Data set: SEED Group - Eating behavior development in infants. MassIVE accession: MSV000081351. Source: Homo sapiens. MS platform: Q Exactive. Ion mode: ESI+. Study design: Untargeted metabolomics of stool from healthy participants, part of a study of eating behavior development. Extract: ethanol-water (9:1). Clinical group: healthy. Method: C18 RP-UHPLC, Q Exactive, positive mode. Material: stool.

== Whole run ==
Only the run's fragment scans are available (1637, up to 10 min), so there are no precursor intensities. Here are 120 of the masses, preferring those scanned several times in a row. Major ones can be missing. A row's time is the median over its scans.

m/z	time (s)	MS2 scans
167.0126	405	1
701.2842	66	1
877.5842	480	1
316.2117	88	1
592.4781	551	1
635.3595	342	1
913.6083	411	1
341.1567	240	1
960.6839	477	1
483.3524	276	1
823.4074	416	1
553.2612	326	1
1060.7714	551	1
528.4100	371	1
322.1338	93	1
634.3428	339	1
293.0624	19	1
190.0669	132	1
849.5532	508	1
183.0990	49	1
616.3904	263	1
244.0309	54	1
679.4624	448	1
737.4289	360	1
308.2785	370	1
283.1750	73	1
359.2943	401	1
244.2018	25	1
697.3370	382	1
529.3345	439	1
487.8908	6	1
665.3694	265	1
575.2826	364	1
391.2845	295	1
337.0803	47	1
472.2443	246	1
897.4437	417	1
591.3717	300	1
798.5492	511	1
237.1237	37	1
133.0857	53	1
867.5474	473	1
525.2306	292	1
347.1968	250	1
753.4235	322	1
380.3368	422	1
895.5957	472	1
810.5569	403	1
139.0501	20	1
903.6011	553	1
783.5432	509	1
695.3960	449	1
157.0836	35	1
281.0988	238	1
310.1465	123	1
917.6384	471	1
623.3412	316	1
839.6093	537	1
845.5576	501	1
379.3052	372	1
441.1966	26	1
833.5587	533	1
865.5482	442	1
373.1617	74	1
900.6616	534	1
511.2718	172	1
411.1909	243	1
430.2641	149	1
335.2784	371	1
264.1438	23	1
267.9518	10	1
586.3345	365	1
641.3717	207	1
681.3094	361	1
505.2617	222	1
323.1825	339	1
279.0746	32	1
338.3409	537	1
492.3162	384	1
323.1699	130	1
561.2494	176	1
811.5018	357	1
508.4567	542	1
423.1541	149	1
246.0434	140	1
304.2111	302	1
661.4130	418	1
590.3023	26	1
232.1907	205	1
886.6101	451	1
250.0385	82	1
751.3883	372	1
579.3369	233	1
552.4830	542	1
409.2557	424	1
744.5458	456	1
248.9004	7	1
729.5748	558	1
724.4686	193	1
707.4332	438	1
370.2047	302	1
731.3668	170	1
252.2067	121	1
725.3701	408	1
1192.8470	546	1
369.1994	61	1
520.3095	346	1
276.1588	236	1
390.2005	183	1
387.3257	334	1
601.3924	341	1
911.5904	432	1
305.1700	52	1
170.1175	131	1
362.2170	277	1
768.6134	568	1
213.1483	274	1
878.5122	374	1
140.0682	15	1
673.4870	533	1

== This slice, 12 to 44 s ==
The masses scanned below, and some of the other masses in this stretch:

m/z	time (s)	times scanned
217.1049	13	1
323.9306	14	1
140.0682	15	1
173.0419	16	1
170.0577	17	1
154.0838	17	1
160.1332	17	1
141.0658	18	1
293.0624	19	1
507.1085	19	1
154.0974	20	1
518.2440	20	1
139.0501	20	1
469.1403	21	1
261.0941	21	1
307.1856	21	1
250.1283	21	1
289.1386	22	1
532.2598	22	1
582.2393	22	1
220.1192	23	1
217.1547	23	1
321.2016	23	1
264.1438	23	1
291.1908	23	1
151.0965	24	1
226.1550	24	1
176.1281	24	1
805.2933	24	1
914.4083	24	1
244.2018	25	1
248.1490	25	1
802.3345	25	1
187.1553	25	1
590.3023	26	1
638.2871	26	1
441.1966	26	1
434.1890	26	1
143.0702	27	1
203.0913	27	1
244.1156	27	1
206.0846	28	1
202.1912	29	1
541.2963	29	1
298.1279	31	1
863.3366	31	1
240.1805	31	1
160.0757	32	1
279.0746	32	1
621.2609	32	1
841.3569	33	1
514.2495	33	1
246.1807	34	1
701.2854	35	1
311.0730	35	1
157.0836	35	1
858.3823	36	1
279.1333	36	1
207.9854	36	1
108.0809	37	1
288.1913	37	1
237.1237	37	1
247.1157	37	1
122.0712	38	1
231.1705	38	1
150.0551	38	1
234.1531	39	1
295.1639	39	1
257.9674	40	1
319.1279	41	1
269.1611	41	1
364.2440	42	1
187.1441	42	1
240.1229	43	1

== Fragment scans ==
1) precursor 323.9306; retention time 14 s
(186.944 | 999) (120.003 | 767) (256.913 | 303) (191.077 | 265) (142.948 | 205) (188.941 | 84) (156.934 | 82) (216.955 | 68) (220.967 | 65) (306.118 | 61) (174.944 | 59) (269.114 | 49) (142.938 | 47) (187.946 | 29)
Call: Reads as inorganic or metal-containing ion. Estimated probability 0.65.

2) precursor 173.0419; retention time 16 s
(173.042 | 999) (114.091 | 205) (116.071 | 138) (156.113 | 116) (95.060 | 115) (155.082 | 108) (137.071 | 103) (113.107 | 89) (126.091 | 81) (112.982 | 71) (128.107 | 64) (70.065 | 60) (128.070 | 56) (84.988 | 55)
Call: Unknown.

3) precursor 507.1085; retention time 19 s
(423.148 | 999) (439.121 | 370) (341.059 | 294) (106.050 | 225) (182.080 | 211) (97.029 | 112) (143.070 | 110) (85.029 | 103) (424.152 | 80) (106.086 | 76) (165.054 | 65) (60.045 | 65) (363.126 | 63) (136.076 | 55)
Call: By mass alone: 143.070 C7H11O3+, 136.076 C8H10NO+, 106.086 C4H12NO2+, 106.050 C3H8NO3+, 97.029 C5H5O2+, 85.029 C4H5O2+, 60.045 C2H6NO+.

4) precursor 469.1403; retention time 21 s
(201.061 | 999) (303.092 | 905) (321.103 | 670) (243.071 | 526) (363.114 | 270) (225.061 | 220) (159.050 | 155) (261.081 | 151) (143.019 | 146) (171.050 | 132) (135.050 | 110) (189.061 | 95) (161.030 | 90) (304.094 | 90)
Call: Tentative composition C22H24F3N2O4S+. Estimated probability 0.58.
Annotated peaks:
- 321.103 C19H14FN2O2+
- 303.092 C19H12FN2O+
Ranked candidates for C22H23F3N2O4S [M+H]+:
- Cc1ccccc1SCC(=O)OCC(=O)Nc1cc(C(F)(F)F)ccc1N1CCOCC1: 0.21
- something else: 0.79

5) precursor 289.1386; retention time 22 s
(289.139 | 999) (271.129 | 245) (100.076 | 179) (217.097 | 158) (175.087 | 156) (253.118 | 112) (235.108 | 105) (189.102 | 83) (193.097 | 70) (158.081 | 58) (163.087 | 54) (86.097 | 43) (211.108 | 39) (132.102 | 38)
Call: Ion C12H21N2O6+, likely [M+H]+ of C12H20N2O6; structure open. Estimated probability 0.97. Class: Diazines.
Annotated peaks:
- 289.139 C12H21N2O6+ (precursor)
- 271.129 C12H19N2O5+ loss of H2O
- 253.118 C12H17N2O4+ loss of 2 H2O
- 235.108 C12H15N2O3+ loss of 3 H2O
- 217.097 C12H13N2O2+
- 211.108 C10H15N2O3+ loss of C2H6O3
- 193.097 C10H13N2O2+
- 189.102 C11H13N2O+
- 175.087 C10H11N2O+
- 163.087 C9H11N2O+
- 158.081 C7H12NO3+
- 132.102 C6H14NO2+
- 100.076 C5H10NO+
- 86.097 C5H12N+
Ranked candidates for C12H20N2O6 [M+H]+:
- 4-[6-(2,3,4-trihydroxybutyl)pyrazin-2-yl]butane-1,2,3-triol, OCC(O)C(O)Cc1cncc(CC(O)C(O)CO)n1: 0.09
- 4-[5-(2,3,4-trihydroxybutyl)pyrazin-2-yl]butane-1,2,3-triol, OCC(O)C(O)Cc1cnc(CC(O)C(O)CO)cn1 (in silico): 0.08
- 1-[5-(3,4-dihydroxybutyl)pyrazin-2-yl]butane-1,2,3,4-tetrol, OCC(O)CCc1cnc(C(O)C(O)C(O)CO)cn1: 0.04
- something else: 0.79

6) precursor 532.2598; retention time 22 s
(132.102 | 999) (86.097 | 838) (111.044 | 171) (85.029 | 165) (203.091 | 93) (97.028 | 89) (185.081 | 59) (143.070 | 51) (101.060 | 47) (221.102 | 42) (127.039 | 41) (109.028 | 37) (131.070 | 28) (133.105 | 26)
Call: Ranked ion formulas (unconfirmed): C21H42NO14+ 0.82. Assuming C21H42NO14+: assigned product ions: 221.102 C9H17O6+, 203.091 C9H15O5+, 185.081 C9H13O4+, 143.070 C7H11O3+, 127.039 C6H7O3+, 111.044 C6H7O2+, 101.060 C5H9O2+, 97.028 C5H5O2+, 85.029 C4H5O2+.

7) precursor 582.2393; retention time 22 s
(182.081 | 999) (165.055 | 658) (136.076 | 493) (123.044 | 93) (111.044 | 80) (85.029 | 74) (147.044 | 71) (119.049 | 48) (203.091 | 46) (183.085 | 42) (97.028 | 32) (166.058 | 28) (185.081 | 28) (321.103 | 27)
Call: Level 4: C24H40NO15+.
Annotated peaks:
- 203.091 C9H15O5+
- 182.081 C9H12NO3+
- 165.055 C9H9O3+
- 147.044 C9H7O2+
- 123.044 C7H7O2+
- 119.049 C8H7O+
- 111.044 C6H7O2+
- 85.029 C4H5O2+

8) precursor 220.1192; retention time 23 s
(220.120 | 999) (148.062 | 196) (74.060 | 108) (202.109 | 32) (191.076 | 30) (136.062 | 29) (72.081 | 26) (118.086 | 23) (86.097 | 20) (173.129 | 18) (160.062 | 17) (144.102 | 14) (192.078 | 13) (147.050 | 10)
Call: Ion formula C10H14N5O+; adduct and structure open. Estimated probability 0.91.
Annotated peaks:
- 220.120 C10H14N5O+ (precursor)
- 202.109 C10H12N5+ loss of H2O
- 160.062 C7H6N5+ loss of C3H8O
- 148.062 C6H6N5+ loss of C4H8O
- 136.062 C5H6N5+ loss of C5H8O
- 74.060 C3H8NO+
- 72.081 C4H10N+

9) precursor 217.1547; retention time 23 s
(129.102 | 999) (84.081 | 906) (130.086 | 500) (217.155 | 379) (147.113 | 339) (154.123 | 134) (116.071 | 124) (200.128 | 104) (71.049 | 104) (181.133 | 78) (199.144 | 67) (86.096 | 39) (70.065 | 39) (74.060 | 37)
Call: Putatively Lys-C4:0 (C10H20N2O3, [M+H]+): CCCC(=O)NC(CCCCN)C(=O)O Ambiguous: C4:0 N-Acyl Lysine (CCCC(=O)NCCCCC(N)C(=O)O) fits too.
Annotated peaks:
- 217.155 C10H21N2O3+ (precursor)
- 200.128 C10H18NO3+ loss of NH3
- 199.144 C10H19N2O2+ loss of H2O
- 181.133 C10H17N2O+ loss of 2 H2O
- 154.123 C9H16NO+ loss of CH5NO2
- 147.113 C6H15N2O2+ loss of C4H6O
- 130.086 C6H12NO2+ loss of C4H9NO
- 129.102 C6H13N2O+ loss of C4H8O2
- 116.071 C5H10NO2+
- 86.096 C5H12N+
- 84.081 C5H10N+
- 74.060 C3H8NO+
- 71.049 C4H7O+
- 70.065 C4H8N+

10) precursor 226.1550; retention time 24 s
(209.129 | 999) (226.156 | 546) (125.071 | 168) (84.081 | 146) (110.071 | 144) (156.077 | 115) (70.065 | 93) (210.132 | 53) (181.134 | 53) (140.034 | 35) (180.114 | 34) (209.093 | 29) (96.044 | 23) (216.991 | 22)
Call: Ion C11H20N3O2+, likely [M+H]+ of C11H19N3O2; structure open. Estimated probability 0.94.
Annotated peaks:
- 226.156 C11H20N3O2+ (precursor)
- 209.129 C11H17N2O2+ loss of NH3
- 181.134 C10H17N2O+ loss of CH3NO
- 156.077 C6H10N3O2+ loss of C5H10
- 125.071 C6H9N2O+
- 110.071 C5H8N3+
- 84.081 C5H10N+
- 70.065 C4H8N+
Ranked candidates for C11H19N3O2 [M+H]+:
- NCCCCC1NC(=O)C2CCCN2C1=O: 0.40
- something else: 0.60

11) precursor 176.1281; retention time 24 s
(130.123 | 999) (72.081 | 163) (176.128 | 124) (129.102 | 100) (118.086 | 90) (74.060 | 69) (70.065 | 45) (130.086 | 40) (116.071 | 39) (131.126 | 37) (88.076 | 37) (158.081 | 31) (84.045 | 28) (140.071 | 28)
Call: Ion C8H18NO3+, likely [M+H]+ of C8H17NO3; structure open. Estimated probability 0.98. Class: Carboxylic acids and derivatives.
Annotated peaks:
- 176.128 C8H18NO3+ (precursor)
- 130.123 C7H16NO+ loss of CH2O2
- 130.086 C6H12NO2+ loss of C2H6O
- 118.086 C5H12NO2+ loss of C3H6O
- 74.060 C3H8NO+
- 72.081 C4H10N+
- 70.065 C4H8N+
Ranked candidates for C8H17NO3 [M+H]+:
- 2-(2-hydroxyethylamino)-4-methylpentanoic acid, CC(C)CC(NCCO)C(=O)O: 0.39
- 2-(1-hydroxypropan-2-ylamino)-3-methylbutanoic acid, CC(CO)NC(C(=O)O)C(C)C: 0.04
- 2-(1-hydroxypropan-2-ylamino)pentanoic acid, CCCC(NC(C)CO)C(=O)O: 0.03
- something else: 0.54

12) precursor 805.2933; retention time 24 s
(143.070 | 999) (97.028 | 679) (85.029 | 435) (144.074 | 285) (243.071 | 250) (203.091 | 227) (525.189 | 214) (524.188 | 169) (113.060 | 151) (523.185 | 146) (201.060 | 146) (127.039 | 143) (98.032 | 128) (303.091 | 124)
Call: By mass alone: 143.070 C7H11O3+, 127.039 C6H7O3+, 113.060 C6H9O2+, 97.028 C5H5O2+, 85.029 C4H5O2+.

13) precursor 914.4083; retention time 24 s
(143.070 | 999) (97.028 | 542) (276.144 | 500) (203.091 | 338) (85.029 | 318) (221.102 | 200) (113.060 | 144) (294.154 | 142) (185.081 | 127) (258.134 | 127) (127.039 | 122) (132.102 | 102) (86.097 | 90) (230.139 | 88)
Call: By mass alone: 143.070 C7H11O3+, 132.102 C6H14NO2+, 127.039 C6H7O3+, 113.060 C6H9O2+, 97.028 C5H5O2+, 86.097 C5H12N+, 85.029 C4H5O2+.

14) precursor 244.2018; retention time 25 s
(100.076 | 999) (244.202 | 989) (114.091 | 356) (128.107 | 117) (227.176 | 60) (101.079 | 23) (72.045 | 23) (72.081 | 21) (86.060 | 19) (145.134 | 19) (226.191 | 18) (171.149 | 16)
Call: Ion C12H26N3O2+, likely [M+H]+ of C12H25N3O2; structure open. Estimated probability 0.96.
Annotated peaks:
- 244.202 C12H26N3O2+ (precursor)
- 227.176 C12H23N2O2+ loss of NH3
- 128.107 C7H14NO+
- 114.091 C6H12NO+
- 100.076 C5H10NO+
Ranked candidates for C12H25N3O2 [M+H]+:
- CCC(=O)NCCCCNCCCNC(C)=O (in silico): 0.11
- CCC(=O)NCCCNCCCCNC(C)=O (in silico): 0.05
- something else: 0.84

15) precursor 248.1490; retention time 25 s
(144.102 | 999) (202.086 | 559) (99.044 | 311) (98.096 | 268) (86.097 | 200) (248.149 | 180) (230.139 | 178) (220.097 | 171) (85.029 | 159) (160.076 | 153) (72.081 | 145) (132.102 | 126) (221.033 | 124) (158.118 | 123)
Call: Ion C11H22NO5+, likely [M+H]+ of C11H21NO5; structure open. Estimated probability 0.83.
Annotated peaks:
- 248.149 C11H22NO5+ (precursor)
- 230.139 C11H20NO4+ loss of H2O
- 160.076 C10H10NO+
- 158.118 C8H16NO2+ loss of C3H6O3
- 144.102 C7H14NO2+
- 132.102 C6H14NO2+
- 99.044 C5H7O2+
- 98.096 C6H12N+
- 86.097 C5H12N+
- 85.029 C4H5O2+
- 72.081 C4H10N+

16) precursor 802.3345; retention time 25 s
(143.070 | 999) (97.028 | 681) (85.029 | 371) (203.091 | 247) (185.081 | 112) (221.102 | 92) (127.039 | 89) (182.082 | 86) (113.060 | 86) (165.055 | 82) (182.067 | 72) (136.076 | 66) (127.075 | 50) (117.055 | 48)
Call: By mass alone: 143.070 C7H11O3+, 136.076 C8H10NO+, 127.039 C6H7O3+, 113.060 C6H9O2+, 97.028 C5H5O2+, 85.029 C4H5O2+.

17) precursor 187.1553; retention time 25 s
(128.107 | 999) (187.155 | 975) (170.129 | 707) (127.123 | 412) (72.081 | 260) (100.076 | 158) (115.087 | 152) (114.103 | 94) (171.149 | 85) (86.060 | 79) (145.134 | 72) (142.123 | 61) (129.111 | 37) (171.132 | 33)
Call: Ion C8H19N4O+, likely [M+H]+ of C8H18N4O; structure open. Estimated probability 0.98.
Annotated peaks:
- 187.155 C8H19N4O+ (precursor)
- 170.129 C8H16N3O+ loss of NH3
- 145.134 C7H17N2O+ loss of CH2N2
- 128.107 C7H14NO+ loss of CH5N3
- 127.123 C7H15N2+ loss of CH4N2O
- 115.087 C5H11N2O+ loss of C3H8N2
- 114.103 C5H12N3+ loss of C3H7NO
- 100.076 C5H10NO+ loss of C3H9N3
- 86.060 C4H8NO+
- 72.081 C4H10N+
Ranked candidates for C8H18N4O [M+H]+:
- C3:0 Agmatine, CCC(=O)NCCCCNC(=N)N: 0.38
- CC(=O)CNCCCCNC(=N)N: 0.12
- CCC(=O)NC(=N)NCCCCN (in silico): 0.04
- something else: 0.46

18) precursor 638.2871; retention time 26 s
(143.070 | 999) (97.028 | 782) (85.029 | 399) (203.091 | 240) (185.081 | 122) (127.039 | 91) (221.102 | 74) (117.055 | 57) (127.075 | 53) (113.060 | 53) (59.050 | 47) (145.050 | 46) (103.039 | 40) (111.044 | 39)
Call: Ion C24H48NO18+, likely [M+NH4]+ of C24H44O18; structure open. Estimated probability 0.89.
Annotated peaks:
- 221.102 C9H17O6+
- 203.091 C9H15O5+
- 185.081 C9H13O4+
- 145.050 C6H9O4+
- 143.070 C7H11O3+
- 127.075 C7H11O2+
- 127.039 C6H7O3+
- 117.055 C5H9O3+
- 113.060 C6H9O2+
- 103.039 C4H7O3+
- 97.028 C5H5O2+
- 85.029 C4H5O2+
- 59.050 C3H7O+

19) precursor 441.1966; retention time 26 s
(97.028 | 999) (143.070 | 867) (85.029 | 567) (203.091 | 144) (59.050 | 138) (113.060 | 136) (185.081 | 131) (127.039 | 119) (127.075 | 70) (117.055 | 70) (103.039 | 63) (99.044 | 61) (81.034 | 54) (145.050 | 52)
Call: Ion formula C18H33O12+; adduct and structure open. Estimated probability 0.92.
Annotated peaks:
- 203.091 C9H15O5+
- 185.081 C9H13O4+
- 145.050 C6H9O4+
- 143.070 C7H11O3+
- 127.075 C7H11O2+
- 127.039 C6H7O3+
- 117.055 C5H9O3+
- 113.060 C6H9O2+
- 103.039 C4H7O3+
- 99.044 C5H7O2+
- 97.028 C5H5O2+
- 85.029 C4H5O2+
- 81.034 C5H5O+
- 59.050 C3H7O+

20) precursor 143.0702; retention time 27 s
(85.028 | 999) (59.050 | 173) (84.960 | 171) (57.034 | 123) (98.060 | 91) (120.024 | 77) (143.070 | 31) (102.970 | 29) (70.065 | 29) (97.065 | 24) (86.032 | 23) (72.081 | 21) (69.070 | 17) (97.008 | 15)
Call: Ion formula C7H11O3+; adduct and structure open. Estimated probability 1.00.
Annotated peaks:
- 143.070 C7H11O3+ (precursor)
- 85.028 C4H5O2+ loss of C3H6O
- 59.050 C3H7O+ loss of C4H4O2
- 57.034 C3H5O+ loss of C4H6O2

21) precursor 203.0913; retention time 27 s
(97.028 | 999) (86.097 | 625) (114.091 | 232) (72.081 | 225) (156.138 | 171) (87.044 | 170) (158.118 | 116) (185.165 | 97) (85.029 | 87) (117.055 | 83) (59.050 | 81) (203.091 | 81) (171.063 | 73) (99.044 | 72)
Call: By mass alone: 117.055 C5H9O3+, 99.044 C5H7O2+, 97.028 C5H5O2+, 87.044 C4H7O2+, 85.029 C4H5O2+, 72.081 C4H10N+, 59.050 C3H7O+.

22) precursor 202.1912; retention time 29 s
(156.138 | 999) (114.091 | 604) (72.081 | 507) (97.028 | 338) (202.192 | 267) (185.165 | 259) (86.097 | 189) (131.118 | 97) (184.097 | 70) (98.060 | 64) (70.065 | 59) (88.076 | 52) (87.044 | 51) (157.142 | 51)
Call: Ion C10H24N3O+, likely [M+H]+ of C10H23N3O; structure open. Estimated probability 0.93.
Annotated peaks:
- 202.192 C10H24N3O+ (precursor)
- 185.165 C10H21N2O+ loss of NH3
- 156.138 C9H18NO+ loss of CH6N2
- 131.118 C6H15N2O+ loss of C4H9N
- 114.091 C6H12NO+ loss of C4H12N2
- 98.060 C5H8NO+
- 88.076 C4H10NO+
- 86.097 C5H12N+
- 72.081 C4H10N+
- 70.065 C4H8N+
Ranked candidates for C10H23N3O [M+H]+:
- N-[4-(4-aminobutylamino)butyl]acetamide, CC(=O)NCCCCNCCCCN: 0.11
- N-[3-(4-aminobutylamino)propyl]propanamide, CCC(=O)NCCCNCCCCN (in silico): 0.03
- something else: 0.86

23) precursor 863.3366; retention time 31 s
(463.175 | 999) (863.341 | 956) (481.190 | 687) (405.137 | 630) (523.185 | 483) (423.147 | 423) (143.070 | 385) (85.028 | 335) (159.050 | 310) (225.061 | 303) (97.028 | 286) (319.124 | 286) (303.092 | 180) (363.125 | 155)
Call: By mass alone: 143.070 C7H11O3+, 97.028 C5H5O2+, 85.028 C4H5O2+.

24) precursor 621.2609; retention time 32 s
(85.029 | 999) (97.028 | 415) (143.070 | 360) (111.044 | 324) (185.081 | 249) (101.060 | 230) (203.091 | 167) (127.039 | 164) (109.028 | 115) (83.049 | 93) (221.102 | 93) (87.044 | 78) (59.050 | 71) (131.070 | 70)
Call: Ion formula C24H45O18+; adduct and structure open. Estimated probability 0.90.
Annotated peaks:
- 221.102 C9H17O6+
- 203.091 C9H15O5+
- 185.081 C9H13O4+
- 143.070 C7H11O3+
- 131.070 C6H11O3+
- 127.039 C6H7O3+
- 111.044 C6H7O2+
- 109.028 C6H5O2+
- 101.060 C5H9O2+
- 97.028 C5H5O2+
- 87.044 C4H7O2+
- 85.029 C4H5O2+
- 83.049 C5H7O+
- 59.050 C3H7O+

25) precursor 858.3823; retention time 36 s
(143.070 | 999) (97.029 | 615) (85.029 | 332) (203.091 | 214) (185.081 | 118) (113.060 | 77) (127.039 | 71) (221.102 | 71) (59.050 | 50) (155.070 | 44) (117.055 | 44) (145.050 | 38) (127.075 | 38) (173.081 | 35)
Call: Tentative composition C33H64NO24+. Estimated probability 0.58.
Annotated peaks:
- 221.102 C9H17O6+
- 203.091 C9H15O5+
- 185.081 C9H13O4+
- 155.070 C8H11O3+
- 143.070 C7H11O3+
- 127.039 C6H7O3+
- 117.055 C5H9O3+
- 113.060 C6H9O2+
- 97.029 C5H5O2+
- 85.029 C4H5O2+
- 59.050 C3H7O+

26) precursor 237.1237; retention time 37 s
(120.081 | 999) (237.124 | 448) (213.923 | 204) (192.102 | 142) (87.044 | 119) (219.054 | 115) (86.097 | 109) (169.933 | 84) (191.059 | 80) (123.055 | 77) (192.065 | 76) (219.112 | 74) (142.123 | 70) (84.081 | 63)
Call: Ion C12H17N2O3+, likely [M+H]+ of C12H16N2O3; structure open. Estimated probability 0.79.
Annotated peaks:
- 237.124 C12H17N2O3+ (precursor)
- 219.112 C12H15N2O2+ loss of H2O
- 192.102 C11H14NO2+ loss of CH3NO
- 192.065 C10H10NO3+ loss of C2H7N
- 123.055 C6H7N2O+
- 120.081 C8H10N+
- 87.044 C4H7O2+
- 86.097 C5H12N+
- 84.081 C5H10N+

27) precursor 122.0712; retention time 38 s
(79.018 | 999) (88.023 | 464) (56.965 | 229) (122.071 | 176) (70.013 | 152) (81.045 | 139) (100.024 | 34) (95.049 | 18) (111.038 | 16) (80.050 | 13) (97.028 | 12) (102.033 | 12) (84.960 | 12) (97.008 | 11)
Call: Tentative composition C6H8N3+. This spectrum alone may not be enough to confirm it. Much of the strong signal is not assigned to this ion.

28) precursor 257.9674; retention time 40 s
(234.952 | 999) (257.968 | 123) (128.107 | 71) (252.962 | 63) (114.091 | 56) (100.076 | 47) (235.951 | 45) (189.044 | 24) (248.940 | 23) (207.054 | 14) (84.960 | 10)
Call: No annotation.

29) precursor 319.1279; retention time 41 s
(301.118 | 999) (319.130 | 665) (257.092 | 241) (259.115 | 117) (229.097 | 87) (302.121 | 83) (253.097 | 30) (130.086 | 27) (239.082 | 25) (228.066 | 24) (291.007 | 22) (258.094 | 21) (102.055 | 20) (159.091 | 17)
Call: Tentative composition C16H19N2O5+. Estimated probability 0.81.
Annotated peaks:
- 319.130 C16H19N2O5+ (precursor)
- 301.118 C16H17N2O4+ loss of H2O
- 257.092 C14H13N2O3+ loss of C2H6O2
- 229.097 C13H13N2O2+ loss of C3H6O3
Ranked candidates for C16H18N2O5 [M+H]+:
- OCc1cc2c([nH]c3ccccc32)c(C(O)C(O)C(O)CO)n1: 0.09
- 1-(1H-perimidin-2-yl)pentane-1,2,3,4,5-pentol, OCC(O)C(O)C(O)C(O)C1=Nc2cccc3cccc(c23)N1: 0.05
- something else: 0.86

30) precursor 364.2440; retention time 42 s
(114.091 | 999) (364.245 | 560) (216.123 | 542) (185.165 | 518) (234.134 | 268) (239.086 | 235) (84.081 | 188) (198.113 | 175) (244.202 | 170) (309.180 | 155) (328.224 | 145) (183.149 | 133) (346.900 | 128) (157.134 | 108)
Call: Ranked ion formulas (unconfirmed): C16H34N3O6+ 0.85. Top candidate: [M+H]+ of C16H33N3O6. Assuming C16H34N3O6+: assigned product ions: 328.224 C16H30N3O4+, 244.202 C12H26N3O2+, 234.134 C10H20NO5+, 216.123 C10H18NO4+, 198.113 C10H16NO3+, 185.165 C10H21N2O+, 183.149 C10H19N2O+, 157.134 C8H17N2O+, 114.091 C6H12NO+, 84.081 C5H10N+. Losses from the precursor: 2 H2O to 328.224.

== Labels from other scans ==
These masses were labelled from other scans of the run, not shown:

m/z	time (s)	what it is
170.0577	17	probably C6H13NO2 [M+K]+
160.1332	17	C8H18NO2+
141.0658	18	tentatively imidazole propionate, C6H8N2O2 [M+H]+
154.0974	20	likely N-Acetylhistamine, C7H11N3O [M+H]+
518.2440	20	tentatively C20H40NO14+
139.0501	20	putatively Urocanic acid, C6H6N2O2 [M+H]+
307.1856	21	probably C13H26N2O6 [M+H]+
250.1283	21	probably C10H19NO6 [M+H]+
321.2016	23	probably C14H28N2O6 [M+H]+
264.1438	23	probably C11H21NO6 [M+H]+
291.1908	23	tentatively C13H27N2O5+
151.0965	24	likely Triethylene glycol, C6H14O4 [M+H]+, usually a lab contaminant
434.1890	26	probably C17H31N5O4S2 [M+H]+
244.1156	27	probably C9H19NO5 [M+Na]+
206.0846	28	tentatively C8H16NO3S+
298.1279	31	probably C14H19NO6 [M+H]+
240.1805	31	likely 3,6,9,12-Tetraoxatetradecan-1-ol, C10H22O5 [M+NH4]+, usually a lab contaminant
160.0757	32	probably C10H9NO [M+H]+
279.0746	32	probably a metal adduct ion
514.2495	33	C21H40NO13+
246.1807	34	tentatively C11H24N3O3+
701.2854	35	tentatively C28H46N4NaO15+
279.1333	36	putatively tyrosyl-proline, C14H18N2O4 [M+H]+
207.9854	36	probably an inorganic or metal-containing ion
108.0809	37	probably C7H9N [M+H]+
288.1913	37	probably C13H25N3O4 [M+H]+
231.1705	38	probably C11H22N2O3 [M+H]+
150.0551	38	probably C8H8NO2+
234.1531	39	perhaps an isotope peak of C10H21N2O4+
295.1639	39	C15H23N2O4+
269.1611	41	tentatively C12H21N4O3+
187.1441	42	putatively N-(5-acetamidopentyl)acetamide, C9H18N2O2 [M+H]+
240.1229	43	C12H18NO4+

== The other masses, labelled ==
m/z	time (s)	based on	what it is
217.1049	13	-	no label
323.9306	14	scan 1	probably an inorganic or metal-containing ion
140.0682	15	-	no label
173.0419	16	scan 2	no label
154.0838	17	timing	probably [M+Na]+ of the molecule that gives 170.0577 (C6H13NO2)
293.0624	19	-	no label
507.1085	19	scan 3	no label
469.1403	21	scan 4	tentatively C22H24F3N2O4S+
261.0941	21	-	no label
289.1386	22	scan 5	probably C12H20N2O6 [M+H]+
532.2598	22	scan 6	no label
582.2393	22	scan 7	C24H40NO15+
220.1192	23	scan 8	C10H14N5O+
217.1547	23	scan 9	putatively Lys-C4:0 or an isomer, C10H20N2O3 [M+H]+
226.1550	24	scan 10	probably C11H19N3O2 [M+H]+
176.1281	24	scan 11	probably C8H17NO3 [M+H]+
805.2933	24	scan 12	no label
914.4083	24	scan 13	no label
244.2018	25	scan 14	probably C12H25N3O2 [M+H]+
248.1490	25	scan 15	probably C11H21NO5 [M+H]+
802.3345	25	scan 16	no label
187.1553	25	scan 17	probably C8H18N4O [M+H]+
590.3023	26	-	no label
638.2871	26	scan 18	probably C24H44O18 [M+NH4]+
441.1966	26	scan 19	C18H33O12+
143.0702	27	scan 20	C7H11O3+
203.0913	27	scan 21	no label
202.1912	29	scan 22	probably C10H23N3O [M+H]+
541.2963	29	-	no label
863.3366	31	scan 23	no label
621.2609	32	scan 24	C24H45O18+
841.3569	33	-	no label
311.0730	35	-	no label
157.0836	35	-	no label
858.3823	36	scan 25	tentatively C33H64NO24+
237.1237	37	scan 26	probably C12H16N2O3 [M+H]+
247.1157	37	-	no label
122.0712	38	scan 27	tentatively C6H8N3+ (the spectrum may be mixed)
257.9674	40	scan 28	no label
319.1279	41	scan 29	tentatively C16H19N2O5+
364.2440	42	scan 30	no label

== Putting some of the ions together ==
- At 17 s, 2 masses probably come from one molecule, C6H13NO2: 170.0577 [M+K]+ and 154.0838 [M+Na]+.